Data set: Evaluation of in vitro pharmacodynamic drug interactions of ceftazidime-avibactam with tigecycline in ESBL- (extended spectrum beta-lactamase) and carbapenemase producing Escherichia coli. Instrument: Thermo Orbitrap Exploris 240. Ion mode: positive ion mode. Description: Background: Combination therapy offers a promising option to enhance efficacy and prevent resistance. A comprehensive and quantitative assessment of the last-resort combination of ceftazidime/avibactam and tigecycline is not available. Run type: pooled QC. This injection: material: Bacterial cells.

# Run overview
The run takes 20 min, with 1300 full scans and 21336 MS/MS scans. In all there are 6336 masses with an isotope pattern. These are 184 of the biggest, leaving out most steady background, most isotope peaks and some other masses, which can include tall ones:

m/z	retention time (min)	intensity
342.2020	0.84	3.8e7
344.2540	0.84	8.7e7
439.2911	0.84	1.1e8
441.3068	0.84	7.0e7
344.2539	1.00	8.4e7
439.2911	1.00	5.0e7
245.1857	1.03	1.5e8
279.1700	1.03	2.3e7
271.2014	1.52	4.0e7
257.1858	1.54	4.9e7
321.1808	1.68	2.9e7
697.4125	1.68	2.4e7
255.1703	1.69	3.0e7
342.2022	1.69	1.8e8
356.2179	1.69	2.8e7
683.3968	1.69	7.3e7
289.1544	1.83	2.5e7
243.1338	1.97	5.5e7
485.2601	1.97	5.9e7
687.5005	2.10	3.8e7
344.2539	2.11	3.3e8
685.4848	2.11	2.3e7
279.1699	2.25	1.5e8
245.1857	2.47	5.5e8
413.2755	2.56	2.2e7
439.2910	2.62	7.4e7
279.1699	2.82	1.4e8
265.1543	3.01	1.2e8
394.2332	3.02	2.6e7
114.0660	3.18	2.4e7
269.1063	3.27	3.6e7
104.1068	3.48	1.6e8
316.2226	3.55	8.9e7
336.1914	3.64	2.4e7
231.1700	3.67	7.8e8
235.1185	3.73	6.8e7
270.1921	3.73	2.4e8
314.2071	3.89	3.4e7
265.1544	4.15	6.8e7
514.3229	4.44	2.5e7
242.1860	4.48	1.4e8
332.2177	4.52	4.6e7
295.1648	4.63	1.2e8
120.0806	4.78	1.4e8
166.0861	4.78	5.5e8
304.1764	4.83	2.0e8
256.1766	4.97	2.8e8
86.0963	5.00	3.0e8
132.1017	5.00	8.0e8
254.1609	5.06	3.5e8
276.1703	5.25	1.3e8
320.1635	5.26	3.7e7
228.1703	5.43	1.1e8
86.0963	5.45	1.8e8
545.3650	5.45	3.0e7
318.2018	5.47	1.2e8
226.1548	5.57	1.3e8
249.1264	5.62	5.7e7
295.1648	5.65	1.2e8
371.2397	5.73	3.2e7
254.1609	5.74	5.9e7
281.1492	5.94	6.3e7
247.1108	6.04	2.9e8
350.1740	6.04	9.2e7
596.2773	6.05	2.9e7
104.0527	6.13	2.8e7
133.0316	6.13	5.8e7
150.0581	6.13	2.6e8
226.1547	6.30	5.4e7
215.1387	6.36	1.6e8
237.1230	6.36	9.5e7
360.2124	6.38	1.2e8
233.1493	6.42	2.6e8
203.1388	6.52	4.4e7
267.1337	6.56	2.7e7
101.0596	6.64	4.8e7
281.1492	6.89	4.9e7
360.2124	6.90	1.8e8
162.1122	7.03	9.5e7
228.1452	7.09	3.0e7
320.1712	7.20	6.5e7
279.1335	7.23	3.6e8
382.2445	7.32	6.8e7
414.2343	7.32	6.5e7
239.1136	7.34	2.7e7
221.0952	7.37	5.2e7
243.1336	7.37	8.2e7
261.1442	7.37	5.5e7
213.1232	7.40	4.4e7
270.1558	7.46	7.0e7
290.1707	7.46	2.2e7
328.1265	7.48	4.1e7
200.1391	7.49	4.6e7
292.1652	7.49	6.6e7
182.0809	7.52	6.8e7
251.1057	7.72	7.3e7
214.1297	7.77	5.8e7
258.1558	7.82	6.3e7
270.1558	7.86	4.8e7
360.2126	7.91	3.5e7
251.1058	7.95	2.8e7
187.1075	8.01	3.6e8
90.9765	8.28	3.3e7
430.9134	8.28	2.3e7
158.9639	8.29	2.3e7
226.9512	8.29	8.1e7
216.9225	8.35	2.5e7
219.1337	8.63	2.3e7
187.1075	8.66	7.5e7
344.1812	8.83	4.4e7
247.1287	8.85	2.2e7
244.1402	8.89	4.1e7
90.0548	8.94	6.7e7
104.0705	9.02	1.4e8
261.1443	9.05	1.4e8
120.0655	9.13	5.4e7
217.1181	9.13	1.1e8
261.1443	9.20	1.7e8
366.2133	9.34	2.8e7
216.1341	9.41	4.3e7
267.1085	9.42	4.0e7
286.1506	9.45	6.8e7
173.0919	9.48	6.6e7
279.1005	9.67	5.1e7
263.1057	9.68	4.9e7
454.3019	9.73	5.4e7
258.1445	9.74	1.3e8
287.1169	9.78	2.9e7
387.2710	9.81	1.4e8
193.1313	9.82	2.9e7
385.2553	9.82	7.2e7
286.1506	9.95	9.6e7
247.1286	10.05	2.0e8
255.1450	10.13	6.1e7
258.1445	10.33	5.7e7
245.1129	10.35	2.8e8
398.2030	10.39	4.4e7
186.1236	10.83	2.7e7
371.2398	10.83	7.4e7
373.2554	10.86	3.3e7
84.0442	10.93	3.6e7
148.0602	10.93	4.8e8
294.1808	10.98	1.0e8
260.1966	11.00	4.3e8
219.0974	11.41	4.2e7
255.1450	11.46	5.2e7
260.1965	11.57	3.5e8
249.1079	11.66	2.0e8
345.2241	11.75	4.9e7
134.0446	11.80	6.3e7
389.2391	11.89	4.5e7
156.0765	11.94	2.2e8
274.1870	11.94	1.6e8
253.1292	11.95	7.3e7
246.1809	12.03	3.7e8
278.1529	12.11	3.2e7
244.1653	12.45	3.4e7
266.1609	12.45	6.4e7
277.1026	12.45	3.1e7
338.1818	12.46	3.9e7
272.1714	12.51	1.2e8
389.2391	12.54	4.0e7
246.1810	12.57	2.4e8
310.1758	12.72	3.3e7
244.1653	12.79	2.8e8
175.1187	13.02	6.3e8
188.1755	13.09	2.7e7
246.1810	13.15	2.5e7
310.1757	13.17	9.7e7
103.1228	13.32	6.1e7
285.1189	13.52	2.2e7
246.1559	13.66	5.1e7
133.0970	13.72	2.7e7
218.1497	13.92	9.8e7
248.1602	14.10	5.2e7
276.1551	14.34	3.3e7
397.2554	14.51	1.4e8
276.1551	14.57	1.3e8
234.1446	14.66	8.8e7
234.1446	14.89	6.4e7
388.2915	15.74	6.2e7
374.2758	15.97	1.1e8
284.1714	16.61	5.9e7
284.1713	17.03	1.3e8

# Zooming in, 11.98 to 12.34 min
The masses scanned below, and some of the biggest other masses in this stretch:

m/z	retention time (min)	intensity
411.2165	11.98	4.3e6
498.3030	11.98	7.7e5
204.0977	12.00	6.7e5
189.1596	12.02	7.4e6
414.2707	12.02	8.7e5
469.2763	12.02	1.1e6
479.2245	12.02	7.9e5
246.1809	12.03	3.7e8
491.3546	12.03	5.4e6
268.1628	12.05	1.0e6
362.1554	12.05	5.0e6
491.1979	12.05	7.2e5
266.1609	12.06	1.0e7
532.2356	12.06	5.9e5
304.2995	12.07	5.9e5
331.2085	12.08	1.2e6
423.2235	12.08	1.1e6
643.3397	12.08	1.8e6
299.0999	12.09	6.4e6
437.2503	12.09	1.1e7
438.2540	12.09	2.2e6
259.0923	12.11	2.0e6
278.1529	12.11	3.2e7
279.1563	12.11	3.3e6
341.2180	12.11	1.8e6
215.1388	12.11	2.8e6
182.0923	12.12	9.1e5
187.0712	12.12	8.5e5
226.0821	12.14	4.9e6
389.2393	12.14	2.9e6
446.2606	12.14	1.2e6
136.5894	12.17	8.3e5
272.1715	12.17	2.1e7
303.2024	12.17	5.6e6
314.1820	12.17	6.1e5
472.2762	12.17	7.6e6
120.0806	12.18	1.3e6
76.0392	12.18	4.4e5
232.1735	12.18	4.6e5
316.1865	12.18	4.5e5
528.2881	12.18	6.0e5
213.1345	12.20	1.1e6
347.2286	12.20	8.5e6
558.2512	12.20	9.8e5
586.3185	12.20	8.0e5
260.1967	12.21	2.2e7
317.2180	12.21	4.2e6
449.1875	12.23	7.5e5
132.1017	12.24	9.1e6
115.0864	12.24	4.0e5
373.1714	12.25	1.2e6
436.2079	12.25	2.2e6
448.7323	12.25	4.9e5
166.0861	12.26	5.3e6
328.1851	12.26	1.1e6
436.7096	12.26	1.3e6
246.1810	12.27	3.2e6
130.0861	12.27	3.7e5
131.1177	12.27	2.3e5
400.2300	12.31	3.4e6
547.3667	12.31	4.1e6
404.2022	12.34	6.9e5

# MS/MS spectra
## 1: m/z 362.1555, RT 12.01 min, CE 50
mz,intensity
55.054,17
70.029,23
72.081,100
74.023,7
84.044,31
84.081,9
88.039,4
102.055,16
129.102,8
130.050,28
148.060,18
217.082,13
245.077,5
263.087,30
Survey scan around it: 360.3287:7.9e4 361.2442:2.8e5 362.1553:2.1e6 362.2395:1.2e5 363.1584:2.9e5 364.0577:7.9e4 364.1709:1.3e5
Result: [M+H]+ of C14H23N3O8; a weak lead is Val-Asp-Glu, CC(C)C(N)C(=O)NC(CC(=O)O)C(=O)NC(CCC(=O)O)C(=O)O or something close to it.
Structure candidates for C14H23N3O8 [M+H]+, most likely first:
Val-Asp-Glu, CC(C)C(N)C(=O)NC(CC(=O)O)C(=O)NC(CCC(=O)O)C(=O)O, p=0.26
CC(C)C(N)C(=O)NC(CC(=O)NC(CCC(=O)O)C(=O)O)C(=O)O (in silico), p=0.04
other, p=0.70
Peak assignments:
55.054: C4H7+
70.029: C3H4NO+
72.081: C4H10N+
74.023: C2H4NO2+
84.044: C4H6NO+
84.081: C5H10N+
102.055: C4H8NO2+
129.102: C6H13N2O+
130.050: C5H8NO3+
148.060: C5H10NO4+
217.082: C8H13N2O5+
245.077: C9H13N2O6+
263.087: C9H15N2O7+ loss of C5H9NO

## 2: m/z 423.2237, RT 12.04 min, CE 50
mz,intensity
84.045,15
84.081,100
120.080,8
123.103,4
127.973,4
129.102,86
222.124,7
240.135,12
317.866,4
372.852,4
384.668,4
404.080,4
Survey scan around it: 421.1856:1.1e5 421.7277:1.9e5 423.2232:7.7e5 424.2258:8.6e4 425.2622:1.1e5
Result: Likely Glu-Lys-Phe, NCCCCC(NC(=O)C(N)CCC(=O)O)C(=O)NC(Cc1ccccc1)C(=O)O or a close isomer (C20H30N4O6, [M+H]+). Class: Polypeptides.
Peak assignments:
84.045: C4H6NO+
84.081: C5H10N+
120.080: C8H10N+
129.102: C6H13N2O+
222.124: C11H16N3O2+
240.135: C11H18N3O3+

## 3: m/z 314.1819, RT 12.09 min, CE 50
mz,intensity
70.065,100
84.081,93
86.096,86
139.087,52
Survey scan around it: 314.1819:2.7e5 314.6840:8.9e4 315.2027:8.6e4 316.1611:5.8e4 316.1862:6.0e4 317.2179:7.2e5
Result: Best ion formula, uncertain: C13H24N5O4+. This ion alone may not settle the call.
Peak assignments:
70.065: C4H8N+
84.081: C5H10N+
86.096: C5H12N+
139.087: C7H11N2O+

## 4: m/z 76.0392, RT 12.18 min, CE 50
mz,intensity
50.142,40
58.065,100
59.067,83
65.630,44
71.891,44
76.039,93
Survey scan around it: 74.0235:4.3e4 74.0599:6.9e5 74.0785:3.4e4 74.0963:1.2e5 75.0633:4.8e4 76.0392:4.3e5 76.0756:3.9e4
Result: Best ion formula, uncertain: C2H6NO2+. Some main peaks are unassigned, so the spectrum may be mixed.

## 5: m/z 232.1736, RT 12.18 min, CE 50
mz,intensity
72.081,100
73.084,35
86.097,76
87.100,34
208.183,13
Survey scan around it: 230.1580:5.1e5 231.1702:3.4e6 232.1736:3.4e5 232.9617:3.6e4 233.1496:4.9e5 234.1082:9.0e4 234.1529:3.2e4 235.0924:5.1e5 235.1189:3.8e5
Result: [M+H]+ of C11H22N2O3; a weak lead is ValylIsoleucine, CCC(C)C(NC(=O)C(N)C(C)C)C(=O)O or something close to it. Class: Carboxylic acids and derivatives. What was isolated is the M+1 isotope of that ion.

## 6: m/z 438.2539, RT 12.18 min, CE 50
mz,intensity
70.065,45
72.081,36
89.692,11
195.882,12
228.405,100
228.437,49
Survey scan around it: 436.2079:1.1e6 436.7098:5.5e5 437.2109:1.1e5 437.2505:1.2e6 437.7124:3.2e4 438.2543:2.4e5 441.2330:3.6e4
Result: Ion formula C20H33N6O5+; adduct and structure open. What was isolated is the M+1 isotope of that ion.

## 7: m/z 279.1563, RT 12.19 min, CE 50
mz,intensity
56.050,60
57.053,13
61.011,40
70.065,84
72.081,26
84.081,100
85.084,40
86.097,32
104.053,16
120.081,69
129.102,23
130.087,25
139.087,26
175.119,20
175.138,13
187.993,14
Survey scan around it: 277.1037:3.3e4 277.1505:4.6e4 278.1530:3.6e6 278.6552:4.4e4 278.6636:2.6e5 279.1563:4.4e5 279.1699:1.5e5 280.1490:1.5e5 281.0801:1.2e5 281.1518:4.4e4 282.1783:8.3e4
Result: [M+H]+ of C11H23N3O3S; a weak lead is methionyllysine, CSCCC(N)C(=O)NC(CCCCN)C(=O)O or something close to it. Class: Carboxylic acids and derivatives. What was isolated is the M+1 isotope of that ion. The spectrum may be mixed.

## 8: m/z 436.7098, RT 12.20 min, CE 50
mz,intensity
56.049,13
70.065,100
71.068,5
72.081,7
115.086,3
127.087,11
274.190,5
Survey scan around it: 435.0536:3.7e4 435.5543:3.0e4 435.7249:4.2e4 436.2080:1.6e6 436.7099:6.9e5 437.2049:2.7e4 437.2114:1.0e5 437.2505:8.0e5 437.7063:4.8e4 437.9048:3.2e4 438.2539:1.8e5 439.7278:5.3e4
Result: Low-mass fragments fit 127.087 C6H11N2O+, 72.081 C4H10N+, 70.065 C4H8N+, 56.049 C3H6N+. Possible markers: 70.065 (proline immonium).

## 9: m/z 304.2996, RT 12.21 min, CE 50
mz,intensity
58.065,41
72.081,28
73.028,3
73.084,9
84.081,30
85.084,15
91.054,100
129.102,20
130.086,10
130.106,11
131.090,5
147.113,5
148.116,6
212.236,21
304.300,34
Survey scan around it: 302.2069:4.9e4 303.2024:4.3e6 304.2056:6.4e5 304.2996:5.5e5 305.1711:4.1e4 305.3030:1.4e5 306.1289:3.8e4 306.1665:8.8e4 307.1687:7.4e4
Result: Likely Benzododecinium, CCCCCCCCCCCC[N+](C)(C)Cc1ccccc1 or a close isomer (C21H38N, [M]+). Class: Benzene and substituted derivatives. The spectrum may be mixed.
Peak assignments:
58.065: C3H8N+
72.081: C4H10N+
84.081: C5H10N+
91.054: C7H7+
212.236: C14H30N+ loss of C7H8
304.300: C21H38N+ (precursor)

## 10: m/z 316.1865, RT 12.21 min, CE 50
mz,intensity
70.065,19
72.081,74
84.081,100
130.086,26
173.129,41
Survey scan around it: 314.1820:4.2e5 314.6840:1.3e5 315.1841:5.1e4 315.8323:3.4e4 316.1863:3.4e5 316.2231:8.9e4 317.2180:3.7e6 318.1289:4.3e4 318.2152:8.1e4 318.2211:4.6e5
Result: Ion C14H26N3O5+, likely [M+H]+ of C14H25N3O5; structure open. Class: Carboxylic acids and derivatives.
Peak assignments:
70.065: C4H8N+
72.081: C4H10N+
84.081: C5H10N+
130.086: C6H12NO2+
173.129: C8H17N2O2+

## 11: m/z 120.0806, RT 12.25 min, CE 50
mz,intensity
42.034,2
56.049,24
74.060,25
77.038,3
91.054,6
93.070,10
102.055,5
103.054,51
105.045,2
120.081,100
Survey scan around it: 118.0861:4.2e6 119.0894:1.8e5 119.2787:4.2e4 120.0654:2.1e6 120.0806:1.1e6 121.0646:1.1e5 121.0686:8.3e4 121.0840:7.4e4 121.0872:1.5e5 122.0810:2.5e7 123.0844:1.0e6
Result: Ion formula C8H10N+; adduct and structure open. May be an in-source fragment.
Peak assignments:
56.049: C3H6N+ loss of C5H4
77.038: C6H5+ loss of C2H5N
91.054: C7H7+ loss of CH3N
93.070: C7H9+ loss of HCN
103.054: C8H7+ loss of NH3
120.081: C8H10N+ (precursor)

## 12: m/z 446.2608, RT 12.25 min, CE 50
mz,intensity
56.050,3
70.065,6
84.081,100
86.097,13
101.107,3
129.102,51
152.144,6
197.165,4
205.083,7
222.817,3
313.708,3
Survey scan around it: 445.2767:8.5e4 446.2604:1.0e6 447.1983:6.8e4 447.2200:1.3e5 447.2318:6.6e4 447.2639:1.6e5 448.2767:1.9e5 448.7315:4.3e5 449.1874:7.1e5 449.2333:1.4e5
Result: Ion C19H36N5O7+, likely [M+H]+ of C19H35N5O7; structure open.
Peak assignments:
70.065: C4H8N+
84.081: C5H10N+
86.097: C5H12N+
129.102: C6H13N2O+
152.144: C10H18N+
205.083: C7H13N2O5+

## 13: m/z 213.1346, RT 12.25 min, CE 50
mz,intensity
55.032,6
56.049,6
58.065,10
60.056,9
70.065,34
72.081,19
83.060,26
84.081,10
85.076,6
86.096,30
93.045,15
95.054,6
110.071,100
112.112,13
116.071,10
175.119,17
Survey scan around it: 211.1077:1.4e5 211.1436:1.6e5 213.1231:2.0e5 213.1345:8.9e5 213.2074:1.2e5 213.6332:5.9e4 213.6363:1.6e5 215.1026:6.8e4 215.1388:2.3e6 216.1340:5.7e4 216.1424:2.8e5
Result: Ion C9H17N4O2+, likely [M+H]+ of C9H16N4O2; structure open. Class: Carboxylic acids and derivatives.
Structure candidates for C9H16N4O2 [M+H]+, most likely first:
3-aminopropyl (2S)-2-amino-3-(1H-imidazol-5-yl)propanoate, NCCCOC(=O)C(N)Cc1cnc[nH]1, p=0.13
NC(Cc1cnc[nH]1)C(=O)NCCCO (in silico), p=0.06
other, p=0.81
Peak assignments:
56.049: C3H6N+
58.065: C3H8N+
70.065: C4H8N+
72.081: C4H10N+
83.060: C4H7N2+
84.081: C5H10N+
85.076: C4H9N2+
86.096: C5H12N+
93.045: C5H5N2+
110.071: C5H8N3+
112.112: C7H14N+
116.071: C5H10NO2+ loss of C4H7N3
175.119: C6H15N4O2+ loss of C3H2

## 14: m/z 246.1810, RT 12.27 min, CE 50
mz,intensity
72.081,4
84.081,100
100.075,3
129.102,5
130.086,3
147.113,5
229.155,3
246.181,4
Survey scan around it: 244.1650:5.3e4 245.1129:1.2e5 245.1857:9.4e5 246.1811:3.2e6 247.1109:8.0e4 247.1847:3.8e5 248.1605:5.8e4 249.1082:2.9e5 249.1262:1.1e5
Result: Ion C11H24N3O3+, likely [M+H]+ of C11H23N3O3; structure open. Class: Carboxylic acids and derivatives.
Peak assignments:
84.081: C5H10N+
129.102: C6H13N2O+
147.113: C6H15N2O2+ loss of C5H9NO
246.181: C11H24N3O3+ (precursor)

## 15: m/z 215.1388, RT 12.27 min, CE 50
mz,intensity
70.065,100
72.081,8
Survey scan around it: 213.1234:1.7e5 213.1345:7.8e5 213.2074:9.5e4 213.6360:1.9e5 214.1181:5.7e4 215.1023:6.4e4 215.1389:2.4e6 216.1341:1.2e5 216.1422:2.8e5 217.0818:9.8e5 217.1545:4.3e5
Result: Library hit: H-Pro-Val-OH; C10H18N2O3; [M+H]+; C1CNC(C(=O)NC(C(=O)O)C(C)C)C1. Belongs to Organic acids and derivatives > Carboxylic acids and derivatives.
Peak assignments:
70.065: C4H8N+ pyrrolinium (proline/pyrrolidine immonium)
72.081: C4H10N+ valine immonium

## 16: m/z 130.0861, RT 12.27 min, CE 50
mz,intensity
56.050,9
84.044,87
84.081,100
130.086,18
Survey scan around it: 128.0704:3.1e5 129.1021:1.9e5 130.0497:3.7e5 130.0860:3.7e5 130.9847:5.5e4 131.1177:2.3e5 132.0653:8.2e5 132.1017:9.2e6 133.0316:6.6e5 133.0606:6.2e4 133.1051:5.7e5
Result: Ion formula C6H12NO2+; adduct and structure open. Class: Carboxylic acids and derivatives. May be an in-source fragment.
Peak assignments:
56.050: C3H6N+ loss of C3H6O2
84.044: C4H6NO+ loss of C2H6O
84.081: C5H10N+ loss of CH2O2
130.086: C6H12NO2+ (precursor)

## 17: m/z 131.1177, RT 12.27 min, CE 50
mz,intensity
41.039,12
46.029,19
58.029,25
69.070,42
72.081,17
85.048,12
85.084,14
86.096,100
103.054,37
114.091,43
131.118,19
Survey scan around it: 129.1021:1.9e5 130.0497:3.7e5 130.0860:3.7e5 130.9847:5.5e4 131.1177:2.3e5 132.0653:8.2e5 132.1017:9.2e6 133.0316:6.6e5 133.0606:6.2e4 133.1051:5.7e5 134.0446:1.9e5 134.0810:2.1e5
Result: Ion C6H15N2O+, likely [M+H]+ of C6H14N2O; structure open. Class: Carboxylic acids and derivatives.
Structure candidates for C6H14N2O [M+H]+, most likely first:
N-(5-aminopentyl)formamide, NCCCCCNC=O, p=0.45
other, p=0.55
Peak assignments:
41.039: C3H5+ loss of C3H10N2O
46.029: CH4NO+ loss of C5H11N
58.029: C2H4NO+ loss of C4H11N
69.070: C5H9+ loss of CH6N2O
72.081: C4H10N+ loss of C2H5NO
86.096: C5H12N+ loss of CH3NO
114.091: C6H12NO+ loss of NH3
131.118: C6H15N2O+ (precursor)

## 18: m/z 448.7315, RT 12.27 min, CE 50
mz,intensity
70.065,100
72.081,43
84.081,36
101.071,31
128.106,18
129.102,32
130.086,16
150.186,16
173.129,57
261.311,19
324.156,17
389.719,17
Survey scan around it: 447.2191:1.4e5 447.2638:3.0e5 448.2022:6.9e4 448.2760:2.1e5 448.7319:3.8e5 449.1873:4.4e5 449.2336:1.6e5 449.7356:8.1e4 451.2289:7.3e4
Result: Low-mass fragments fit 130.086 C6H12NO2+, 129.102 C6H13N2O+, 128.106 C7H14NO+, 84.081 C5H10N+, 72.081 C4H10N+, 70.065 C4H8N+. Possible markers: 84.081 (lysine or pipecolate immonium), 70.065 (proline immonium). The spectrum may be mixed.

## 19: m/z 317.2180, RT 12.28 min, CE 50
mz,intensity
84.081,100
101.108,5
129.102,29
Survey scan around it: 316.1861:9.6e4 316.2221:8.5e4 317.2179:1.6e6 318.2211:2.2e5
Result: Ion C14H29N4O4+, likely [M+H]+ of C14H28N4O4; structure open. Class: Polypeptides.
Peak assignments:
84.081: C5H10N+
101.108: C5H13N2+
129.102: C6H13N2O+

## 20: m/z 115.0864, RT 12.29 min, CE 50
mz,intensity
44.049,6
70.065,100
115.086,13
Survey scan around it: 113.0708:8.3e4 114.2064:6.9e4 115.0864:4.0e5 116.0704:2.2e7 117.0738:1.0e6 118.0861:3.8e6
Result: Ion formula C5H11N2O+; adduct and structure open. Class: Carboxylic acids and derivatives. May be an in-source fragment.
Peak assignments:
44.049: C2H6N+ loss of C3H5NO
70.065: C4H8N+ loss of CH3NO
115.086: C5H11N2O+ (precursor)

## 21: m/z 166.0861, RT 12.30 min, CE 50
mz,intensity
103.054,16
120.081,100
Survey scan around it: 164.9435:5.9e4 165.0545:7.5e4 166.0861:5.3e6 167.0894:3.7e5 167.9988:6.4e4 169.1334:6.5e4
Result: Neutral formula C9H11NO2 ([M+H]+); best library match Phenylalanine, SMILES NC(Cc1ccccc1)C(=O)O. (Organic acids and derivatives / Carboxylic acids and derivatives).
Peak assignments:
103.054: C8H7+ loss of CH5NO2
120.081: C8H10N+ loss of CH2O2

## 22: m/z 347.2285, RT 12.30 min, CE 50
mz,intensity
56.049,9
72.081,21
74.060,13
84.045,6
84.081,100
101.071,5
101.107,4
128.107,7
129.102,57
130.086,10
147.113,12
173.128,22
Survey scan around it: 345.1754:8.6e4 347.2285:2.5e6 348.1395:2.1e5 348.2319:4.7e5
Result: Ion C15H31N4O5+, likely [M+H]+ of C15H30N4O5; structure open. Class: Polypeptides.
Structure candidates for C15H30N4O5 [M+H]+, most likely first:
threonylvalyllysine, CC(C)C(NC(=O)C(N)C(C)O)C(=O)NC(CCCCN)C(=O)O, p=0.49
other, p=0.51
Peak assignments:
56.049: C3H6N+
72.081: C4H10N+
74.060: C3H8NO+
84.045: C4H6NO+
84.081: C5H10N+
101.071: C4H9N2O+
101.107: C5H13N2+
128.107: C7H14NO+
129.102: C6H13N2O+
130.086: C6H12NO2+
147.113: C6H15N2O2+
173.128: C8H17N2O2+

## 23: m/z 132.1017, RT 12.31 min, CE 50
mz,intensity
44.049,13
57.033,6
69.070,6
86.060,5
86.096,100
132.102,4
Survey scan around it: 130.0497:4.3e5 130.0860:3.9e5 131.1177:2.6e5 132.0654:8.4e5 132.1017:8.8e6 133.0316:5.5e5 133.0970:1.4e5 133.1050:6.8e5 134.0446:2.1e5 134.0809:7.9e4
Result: [M+H]+ of C6H13NO2. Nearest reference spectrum Leucine, CC(C)CC(N)C(=O)O; the fit is partial, so an isomer is as likely. Could also be Norleucine (CCCCC(N)C(=O)O). Class: Carboxylic acids and derivatives.
Peak assignments:
44.049: C2H6N+ loss of C4H8O2
69.070: C5H9+ loss of CH5NO2
86.096: C5H12N+ loss of CH2O2
132.102: C6H14NO2+ (precursor)

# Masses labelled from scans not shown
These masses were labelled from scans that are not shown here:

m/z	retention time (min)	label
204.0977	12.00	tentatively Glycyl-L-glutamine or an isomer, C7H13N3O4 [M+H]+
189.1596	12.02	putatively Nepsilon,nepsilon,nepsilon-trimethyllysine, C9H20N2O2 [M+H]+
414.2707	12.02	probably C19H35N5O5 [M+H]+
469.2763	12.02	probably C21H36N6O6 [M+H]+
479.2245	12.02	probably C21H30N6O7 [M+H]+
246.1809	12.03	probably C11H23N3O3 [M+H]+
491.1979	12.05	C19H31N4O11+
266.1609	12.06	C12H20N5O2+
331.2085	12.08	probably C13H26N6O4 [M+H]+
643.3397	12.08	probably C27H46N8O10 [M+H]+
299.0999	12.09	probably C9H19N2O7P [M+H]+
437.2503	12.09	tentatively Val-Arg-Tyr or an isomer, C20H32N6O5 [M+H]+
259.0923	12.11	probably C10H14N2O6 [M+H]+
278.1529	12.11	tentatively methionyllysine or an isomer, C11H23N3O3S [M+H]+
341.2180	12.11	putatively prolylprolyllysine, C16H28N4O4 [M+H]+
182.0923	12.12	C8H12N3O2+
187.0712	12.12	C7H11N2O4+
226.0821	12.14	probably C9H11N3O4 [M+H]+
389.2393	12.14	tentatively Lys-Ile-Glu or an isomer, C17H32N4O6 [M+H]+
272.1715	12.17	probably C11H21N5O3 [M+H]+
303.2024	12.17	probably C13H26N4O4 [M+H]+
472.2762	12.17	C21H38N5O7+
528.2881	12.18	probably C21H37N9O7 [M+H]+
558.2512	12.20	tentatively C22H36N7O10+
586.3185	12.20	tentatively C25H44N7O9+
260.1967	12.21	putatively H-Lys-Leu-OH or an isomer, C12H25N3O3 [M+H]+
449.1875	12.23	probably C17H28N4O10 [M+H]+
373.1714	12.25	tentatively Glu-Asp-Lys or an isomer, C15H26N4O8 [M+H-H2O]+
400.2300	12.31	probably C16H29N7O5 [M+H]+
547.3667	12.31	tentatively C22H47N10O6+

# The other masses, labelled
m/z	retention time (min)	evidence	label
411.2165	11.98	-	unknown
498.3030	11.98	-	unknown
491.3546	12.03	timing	probably [2M+H]+ of the molecule that gives 246.1809 (C11H23N3O3)
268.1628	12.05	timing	probably [M+Na]+ of the molecule that gives 246.1809 (C11H23N3O3)
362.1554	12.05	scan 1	tentatively Val-Asp-Glu or an isomer, C14H23N3O8 [M+H]+
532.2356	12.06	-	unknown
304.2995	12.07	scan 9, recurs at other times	likely Benzododecinium or an isomer, C21H38N [M]+ (the spectrum may be mixed), usually a lab contaminant (perhaps background, or a peak's tail)
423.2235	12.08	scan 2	likely Glu-Lys-Phe or an isomer, C20H30N4O6 [M+H]+
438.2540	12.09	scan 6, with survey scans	probably an isotope peak of 437.2503
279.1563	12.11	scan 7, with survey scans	probably an isotope peak of 278.1529
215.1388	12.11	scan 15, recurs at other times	putatively H-Pro-Val-OH, C10H18N2O3 [M+H]+ (perhaps background, or a peak's tail)
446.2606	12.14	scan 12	probably C19H35N5O7 [M+H]+
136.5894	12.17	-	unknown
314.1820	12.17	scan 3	tentatively C13H24N5O4+
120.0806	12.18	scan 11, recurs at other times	C8H10N+ (perhaps background, or a peak's tail)
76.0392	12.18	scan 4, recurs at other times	tentatively C2H6NO2+ (the spectrum may be mixed) (perhaps background, or a peak's tail)
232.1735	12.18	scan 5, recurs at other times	perhaps an isotope peak of C11H23N2O3+ (perhaps background, or a peak's tail)
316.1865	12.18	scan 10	probably C14H25N3O5 [M+H]+
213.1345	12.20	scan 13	probably C9H16N4O2 [M+H]+
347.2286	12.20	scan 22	probably C15H30N4O5 [M+H]+
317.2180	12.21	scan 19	probably C14H28N4O4 [M+H]+
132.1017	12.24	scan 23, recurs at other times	tentatively Leucine or an isomer, C6H13NO2 [M+H]+ (perhaps background, or a peak's tail)
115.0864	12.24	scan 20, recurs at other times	C5H11N2O+ (perhaps background, or a peak's tail)
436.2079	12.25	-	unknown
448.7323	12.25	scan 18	unknown
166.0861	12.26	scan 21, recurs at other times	putatively Phenylalanine, C9H11NO2 [M+H]+ (perhaps background, or a peak's tail)
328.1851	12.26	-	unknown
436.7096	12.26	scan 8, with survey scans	probably an isotope peak of 436.2079
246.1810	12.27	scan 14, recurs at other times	probably C11H23N3O3 [M+H]+ (perhaps background, or a peak's tail)
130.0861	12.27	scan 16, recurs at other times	C6H12NO2+ (perhaps background, or a peak's tail)
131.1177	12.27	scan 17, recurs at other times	probably C6H14N2O [M+H]+ (perhaps background, or a peak's tail)
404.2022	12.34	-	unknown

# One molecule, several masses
- At 12.03 min, 3 masses probably come from one molecule, C11H23N3O3: 246.1809 [M+H]+, 268.1628 [M+Na]+ and 491.3546 [2M+H]+.